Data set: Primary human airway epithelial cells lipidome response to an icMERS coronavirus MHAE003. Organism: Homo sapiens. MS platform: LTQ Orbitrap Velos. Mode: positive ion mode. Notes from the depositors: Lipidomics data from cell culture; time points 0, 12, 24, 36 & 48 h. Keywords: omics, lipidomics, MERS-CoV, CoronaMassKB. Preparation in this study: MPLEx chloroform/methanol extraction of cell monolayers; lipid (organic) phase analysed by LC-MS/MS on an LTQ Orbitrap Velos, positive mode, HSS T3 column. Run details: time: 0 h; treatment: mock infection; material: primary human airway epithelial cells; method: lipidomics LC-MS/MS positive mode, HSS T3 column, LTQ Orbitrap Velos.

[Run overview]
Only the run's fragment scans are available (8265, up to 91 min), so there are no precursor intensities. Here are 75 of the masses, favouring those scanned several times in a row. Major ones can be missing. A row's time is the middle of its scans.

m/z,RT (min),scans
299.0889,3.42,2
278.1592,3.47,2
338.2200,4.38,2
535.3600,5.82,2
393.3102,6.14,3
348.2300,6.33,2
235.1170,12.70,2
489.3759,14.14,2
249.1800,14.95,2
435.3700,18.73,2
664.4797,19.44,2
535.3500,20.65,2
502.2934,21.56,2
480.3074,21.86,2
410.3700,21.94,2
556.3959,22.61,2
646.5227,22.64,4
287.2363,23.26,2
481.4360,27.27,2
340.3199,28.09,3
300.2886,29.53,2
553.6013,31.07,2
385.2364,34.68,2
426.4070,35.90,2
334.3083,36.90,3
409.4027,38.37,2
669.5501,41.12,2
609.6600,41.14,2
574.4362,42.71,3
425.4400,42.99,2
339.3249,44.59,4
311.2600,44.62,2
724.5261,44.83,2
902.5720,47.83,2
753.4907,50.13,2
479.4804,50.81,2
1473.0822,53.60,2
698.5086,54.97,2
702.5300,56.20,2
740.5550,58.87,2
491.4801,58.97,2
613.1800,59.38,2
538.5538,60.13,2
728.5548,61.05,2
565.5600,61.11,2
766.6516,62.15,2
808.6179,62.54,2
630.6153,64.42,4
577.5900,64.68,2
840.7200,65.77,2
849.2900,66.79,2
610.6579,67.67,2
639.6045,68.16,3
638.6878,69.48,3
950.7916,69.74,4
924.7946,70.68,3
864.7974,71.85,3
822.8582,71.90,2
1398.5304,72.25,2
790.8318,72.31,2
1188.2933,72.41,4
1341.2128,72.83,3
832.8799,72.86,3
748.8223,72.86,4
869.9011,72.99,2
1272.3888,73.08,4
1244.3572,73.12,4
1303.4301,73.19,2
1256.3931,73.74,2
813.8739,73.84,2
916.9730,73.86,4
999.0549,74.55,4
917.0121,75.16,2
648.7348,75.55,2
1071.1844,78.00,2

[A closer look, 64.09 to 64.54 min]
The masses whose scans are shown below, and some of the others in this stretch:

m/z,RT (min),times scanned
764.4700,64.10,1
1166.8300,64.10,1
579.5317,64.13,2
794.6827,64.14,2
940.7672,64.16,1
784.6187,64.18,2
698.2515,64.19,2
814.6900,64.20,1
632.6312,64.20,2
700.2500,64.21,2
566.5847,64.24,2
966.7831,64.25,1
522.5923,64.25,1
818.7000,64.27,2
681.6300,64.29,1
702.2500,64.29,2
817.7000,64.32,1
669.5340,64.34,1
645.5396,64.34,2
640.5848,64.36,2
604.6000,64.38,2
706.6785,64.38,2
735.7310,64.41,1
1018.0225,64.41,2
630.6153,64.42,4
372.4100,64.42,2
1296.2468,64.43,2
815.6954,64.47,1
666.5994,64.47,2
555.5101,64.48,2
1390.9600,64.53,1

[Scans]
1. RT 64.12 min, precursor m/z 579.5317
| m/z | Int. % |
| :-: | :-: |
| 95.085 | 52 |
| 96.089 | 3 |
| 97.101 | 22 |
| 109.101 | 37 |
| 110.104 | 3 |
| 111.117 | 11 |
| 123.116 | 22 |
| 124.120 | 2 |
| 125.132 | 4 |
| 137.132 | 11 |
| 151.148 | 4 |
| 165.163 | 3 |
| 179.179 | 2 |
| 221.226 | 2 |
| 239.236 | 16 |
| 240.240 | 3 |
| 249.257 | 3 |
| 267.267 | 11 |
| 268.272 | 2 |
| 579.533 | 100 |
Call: Best ion formula, uncertain: C37H71O4+.
Peak formulas, by exact mass:
- 95.085: C7H11+
- 97.101: C7H13+
- 109.101: C8H13+
- 111.117: C8H15+
- 123.116: C9H15+
- 125.132: C9H17+
- 137.132: C10H17+
- 151.148: C11H19+
- 165.163: C12H21+
- 221.226: C16H29+
- 239.236: C16H31O+
- 249.257: C18H33+
- 267.267: C18H35O+
- 579.533: C37H71O4+ (precursor)

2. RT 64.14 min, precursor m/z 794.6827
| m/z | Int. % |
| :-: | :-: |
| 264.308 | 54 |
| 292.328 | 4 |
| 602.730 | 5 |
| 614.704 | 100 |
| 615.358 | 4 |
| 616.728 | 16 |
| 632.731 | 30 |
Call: Composition C48H92NO7+; not identified further. A better scan would help confirm this. Some main peaks are unassigned, so the spectrum may be mixed.

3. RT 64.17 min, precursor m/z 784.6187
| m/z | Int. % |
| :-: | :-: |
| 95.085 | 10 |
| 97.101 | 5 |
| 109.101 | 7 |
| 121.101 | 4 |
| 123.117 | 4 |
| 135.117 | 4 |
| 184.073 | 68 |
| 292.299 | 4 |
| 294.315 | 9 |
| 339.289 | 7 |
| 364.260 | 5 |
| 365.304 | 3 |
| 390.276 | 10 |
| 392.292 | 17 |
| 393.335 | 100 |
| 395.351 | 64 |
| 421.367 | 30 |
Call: Composition C45H87NO7P+; not identified further. Estimated probability 1.00.
Peak formulas, by exact mass:
- 95.085: C7H11+
- 97.101: C7H13+
- 109.101: C8H13+
- 121.101: C9H13+
- 135.117: C10H15+
- 184.073: C5H15NO4P+
- 294.315: C20H40N+
- 339.289: C21H39O3+
- 364.260: C18H39NO4P+
- 393.335: C25H45O3+
- 395.351: C25H47O3+
- 421.367: C27H49O3+

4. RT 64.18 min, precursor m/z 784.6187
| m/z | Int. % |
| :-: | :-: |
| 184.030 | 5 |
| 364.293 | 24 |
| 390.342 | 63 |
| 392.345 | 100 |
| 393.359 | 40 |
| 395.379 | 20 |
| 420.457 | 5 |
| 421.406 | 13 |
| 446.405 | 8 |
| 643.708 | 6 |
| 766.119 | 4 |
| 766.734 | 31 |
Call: Tentatively the lipid PE 40:1 (C45H88NO8P, [M+H-H2O]+). Estimated probability 0.58.
Peak formulas, by exact mass:
- 420.457: C29H58N+

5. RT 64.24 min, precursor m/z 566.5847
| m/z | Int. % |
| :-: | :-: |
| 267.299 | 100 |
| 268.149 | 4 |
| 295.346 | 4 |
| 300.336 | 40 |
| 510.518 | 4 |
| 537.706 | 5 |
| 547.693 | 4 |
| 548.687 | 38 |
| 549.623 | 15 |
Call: Composition C37H76NO2+; not identified further. A better scan would help confirm this. Some main peaks are unassigned, so the spectrum may be mixed.

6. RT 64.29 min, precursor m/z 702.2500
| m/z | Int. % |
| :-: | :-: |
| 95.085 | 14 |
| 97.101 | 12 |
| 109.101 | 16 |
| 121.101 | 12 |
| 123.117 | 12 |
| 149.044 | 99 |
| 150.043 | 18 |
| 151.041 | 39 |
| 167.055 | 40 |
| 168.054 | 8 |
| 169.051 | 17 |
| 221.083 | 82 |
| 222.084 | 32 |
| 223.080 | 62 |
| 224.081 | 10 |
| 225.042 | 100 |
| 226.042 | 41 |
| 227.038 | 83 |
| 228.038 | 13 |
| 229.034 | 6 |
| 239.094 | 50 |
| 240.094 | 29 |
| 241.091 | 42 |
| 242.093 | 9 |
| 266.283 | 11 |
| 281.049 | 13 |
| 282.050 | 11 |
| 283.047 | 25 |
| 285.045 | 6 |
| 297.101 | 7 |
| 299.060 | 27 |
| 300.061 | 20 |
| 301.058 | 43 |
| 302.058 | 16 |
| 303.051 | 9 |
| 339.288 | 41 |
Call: Low-mass fragments fit 123.117 C9H15+, 121.101 C9H13+, 109.101 C8H13+, 97.101 C7H13+, 95.085 C7H11+.

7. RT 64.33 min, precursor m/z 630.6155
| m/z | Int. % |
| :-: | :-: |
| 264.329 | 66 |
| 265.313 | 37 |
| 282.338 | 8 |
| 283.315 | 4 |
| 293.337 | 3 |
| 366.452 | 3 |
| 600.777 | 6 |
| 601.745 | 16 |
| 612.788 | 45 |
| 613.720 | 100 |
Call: Composition C42H80NO2+; not identified further. A better scan would help confirm this. Some main peaks are unassigned, so the spectrum may be mixed.

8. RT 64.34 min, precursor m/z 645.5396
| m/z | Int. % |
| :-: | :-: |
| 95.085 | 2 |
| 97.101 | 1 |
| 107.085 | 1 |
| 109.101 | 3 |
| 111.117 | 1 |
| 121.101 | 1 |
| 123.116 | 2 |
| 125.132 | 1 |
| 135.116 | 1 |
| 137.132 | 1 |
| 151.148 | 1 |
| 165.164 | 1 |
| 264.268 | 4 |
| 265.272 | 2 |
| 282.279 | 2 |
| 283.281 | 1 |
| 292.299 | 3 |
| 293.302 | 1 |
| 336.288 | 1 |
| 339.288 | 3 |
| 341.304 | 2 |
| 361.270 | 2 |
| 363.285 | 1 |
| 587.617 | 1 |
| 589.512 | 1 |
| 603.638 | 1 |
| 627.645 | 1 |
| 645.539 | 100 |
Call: Composition C39H74NaO5+; not identified further. Estimated probability 0.99. Class: Glycerolipids.
Peak formulas, by exact mass:
- 95.085: C7H11+
- 97.101: C7H13+
- 107.085: C8H11+
- 109.101: C8H13+
- 111.117: C8H15+
- 121.101: C9H13+
- 123.116: C9H15+
- 125.132: C9H17+
- 135.116: C10H15+
- 137.132: C10H17+
- 151.148: C11H19+
- 165.164: C12H21+
- 341.304: C21H41O3+
- 361.270: C21H38NaO3+
- 363.285: C21H40NaO3+
- 589.512: C36H70NaO4+
- 645.539: C39H74NaO5+ (precursor)

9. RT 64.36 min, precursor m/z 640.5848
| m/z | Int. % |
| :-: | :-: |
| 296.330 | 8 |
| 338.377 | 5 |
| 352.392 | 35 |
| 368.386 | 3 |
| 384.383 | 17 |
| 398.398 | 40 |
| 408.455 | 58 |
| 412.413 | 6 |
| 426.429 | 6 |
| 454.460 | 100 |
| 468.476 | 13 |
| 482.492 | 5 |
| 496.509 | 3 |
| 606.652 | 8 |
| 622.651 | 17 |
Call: Composition C39H78NO5+; not identified further. Estimated probability 0.99.
Peak formulas, by exact mass:
- 296.330: C20H42N+
- 338.377: C23H48N+
- 352.392: C24H50N+
- 384.383: C24H50NO2+
- 398.398: C25H52NO2+
- 408.455: C28H58N+
- 412.413: C26H54NO2+
- 426.429: C27H56NO2+
- 454.460: C29H60NO2+
- 468.476: C30H62NO2+
- 482.492: C31H64NO2+

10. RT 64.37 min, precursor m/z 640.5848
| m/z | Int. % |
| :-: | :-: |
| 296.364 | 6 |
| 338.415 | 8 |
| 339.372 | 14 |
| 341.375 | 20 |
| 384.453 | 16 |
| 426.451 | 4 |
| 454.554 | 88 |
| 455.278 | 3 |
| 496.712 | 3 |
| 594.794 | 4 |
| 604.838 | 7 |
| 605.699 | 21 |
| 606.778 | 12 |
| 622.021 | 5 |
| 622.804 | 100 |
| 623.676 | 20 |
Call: Best ion formula, uncertain: C39H78NO5+. Some main peaks are unassigned, so the spectrum may be mixed.

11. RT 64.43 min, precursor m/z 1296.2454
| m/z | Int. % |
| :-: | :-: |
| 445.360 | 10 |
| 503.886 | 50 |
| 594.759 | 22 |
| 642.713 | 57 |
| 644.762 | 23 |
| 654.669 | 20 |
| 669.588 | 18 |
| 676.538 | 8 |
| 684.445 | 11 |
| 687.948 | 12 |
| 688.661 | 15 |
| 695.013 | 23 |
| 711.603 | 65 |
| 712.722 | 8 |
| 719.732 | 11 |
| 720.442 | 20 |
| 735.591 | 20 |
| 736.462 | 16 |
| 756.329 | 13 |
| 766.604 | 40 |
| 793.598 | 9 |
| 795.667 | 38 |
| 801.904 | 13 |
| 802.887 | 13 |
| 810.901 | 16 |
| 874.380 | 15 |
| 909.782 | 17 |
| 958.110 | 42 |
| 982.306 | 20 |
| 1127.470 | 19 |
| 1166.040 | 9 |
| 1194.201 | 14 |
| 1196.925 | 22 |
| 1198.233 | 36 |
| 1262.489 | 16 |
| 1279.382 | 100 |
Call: Best ion formula, uncertain: C84H163N2O6+. This ion alone may not settle the call. Some main peaks are unassigned, so the spectrum may be mixed.

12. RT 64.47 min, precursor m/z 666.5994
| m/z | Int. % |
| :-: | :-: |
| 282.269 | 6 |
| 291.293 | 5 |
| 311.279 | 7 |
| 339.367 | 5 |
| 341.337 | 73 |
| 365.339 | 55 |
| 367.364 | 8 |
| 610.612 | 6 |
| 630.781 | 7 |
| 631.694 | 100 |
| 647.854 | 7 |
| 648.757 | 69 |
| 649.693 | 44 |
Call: Composition C41H80NO5+; not identified further. A better scan would help confirm this. Some main peaks are unassigned, so the spectrum may be mixed.

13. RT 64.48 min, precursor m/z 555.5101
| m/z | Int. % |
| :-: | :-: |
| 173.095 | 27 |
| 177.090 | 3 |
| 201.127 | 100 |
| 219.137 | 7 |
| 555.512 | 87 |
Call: Ranked ion formulas (unconfirmed): C38H67O2+, score 0.89. Under C38H67O2+: fragment formulas: 219.137 C14H19O2+, 201.127 C14H17O+, 173.095 C12H13O+.

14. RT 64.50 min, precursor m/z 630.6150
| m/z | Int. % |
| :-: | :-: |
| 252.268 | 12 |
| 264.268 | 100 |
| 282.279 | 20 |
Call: Likely formula C42H81NO3 ([M+H-H2O]+, ion C42H80NO2+). Estimated probability 1.00. Class: Sphingolipids.
Peak formulas, by exact mass:
- 252.268: C17H34N+
- 264.268: C18H34N+
- 282.279: C18H36NO+

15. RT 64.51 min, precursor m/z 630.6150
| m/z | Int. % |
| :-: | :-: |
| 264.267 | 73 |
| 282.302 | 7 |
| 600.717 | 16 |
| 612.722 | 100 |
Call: Composition C42H80NO2+; not identified further. A better scan would help confirm this. Some main peaks are unassigned, so the spectrum may be mixed.

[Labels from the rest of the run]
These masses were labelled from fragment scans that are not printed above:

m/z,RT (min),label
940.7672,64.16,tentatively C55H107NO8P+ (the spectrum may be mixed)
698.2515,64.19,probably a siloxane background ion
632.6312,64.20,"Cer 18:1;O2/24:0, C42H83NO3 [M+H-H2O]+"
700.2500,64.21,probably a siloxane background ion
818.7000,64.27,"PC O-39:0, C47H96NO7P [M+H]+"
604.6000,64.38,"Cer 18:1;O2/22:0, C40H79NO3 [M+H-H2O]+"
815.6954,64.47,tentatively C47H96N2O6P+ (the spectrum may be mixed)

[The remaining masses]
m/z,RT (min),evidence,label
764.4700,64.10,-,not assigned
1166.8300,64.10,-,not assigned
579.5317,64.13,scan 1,tentatively C37H71O4+
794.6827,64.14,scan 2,probably C48H92NO7+ (the spectrum may be mixed)
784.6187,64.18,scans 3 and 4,"tentatively PE 40:1, C45H88NO8P [M+H-H2O]+"
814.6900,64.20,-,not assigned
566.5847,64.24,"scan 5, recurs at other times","probably C37H76NO2+ (the spectrum may be mixed) (perhaps background, or a peak's tail)"
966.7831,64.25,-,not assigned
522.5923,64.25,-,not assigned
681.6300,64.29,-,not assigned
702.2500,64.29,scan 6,not assigned
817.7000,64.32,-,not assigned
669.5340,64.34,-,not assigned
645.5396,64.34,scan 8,C39H74NaO5+
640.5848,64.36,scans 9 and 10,C39H78NO5+
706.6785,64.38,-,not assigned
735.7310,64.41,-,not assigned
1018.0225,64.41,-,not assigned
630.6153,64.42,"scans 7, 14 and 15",probably C42H81NO3 [M+H-H2O]+
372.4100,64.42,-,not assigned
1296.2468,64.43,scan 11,tentatively C84H163N2O6+ (the spectrum may be mixed)
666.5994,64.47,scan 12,probably C41H80NO5+ (the spectrum may be mixed)
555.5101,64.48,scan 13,not assigned
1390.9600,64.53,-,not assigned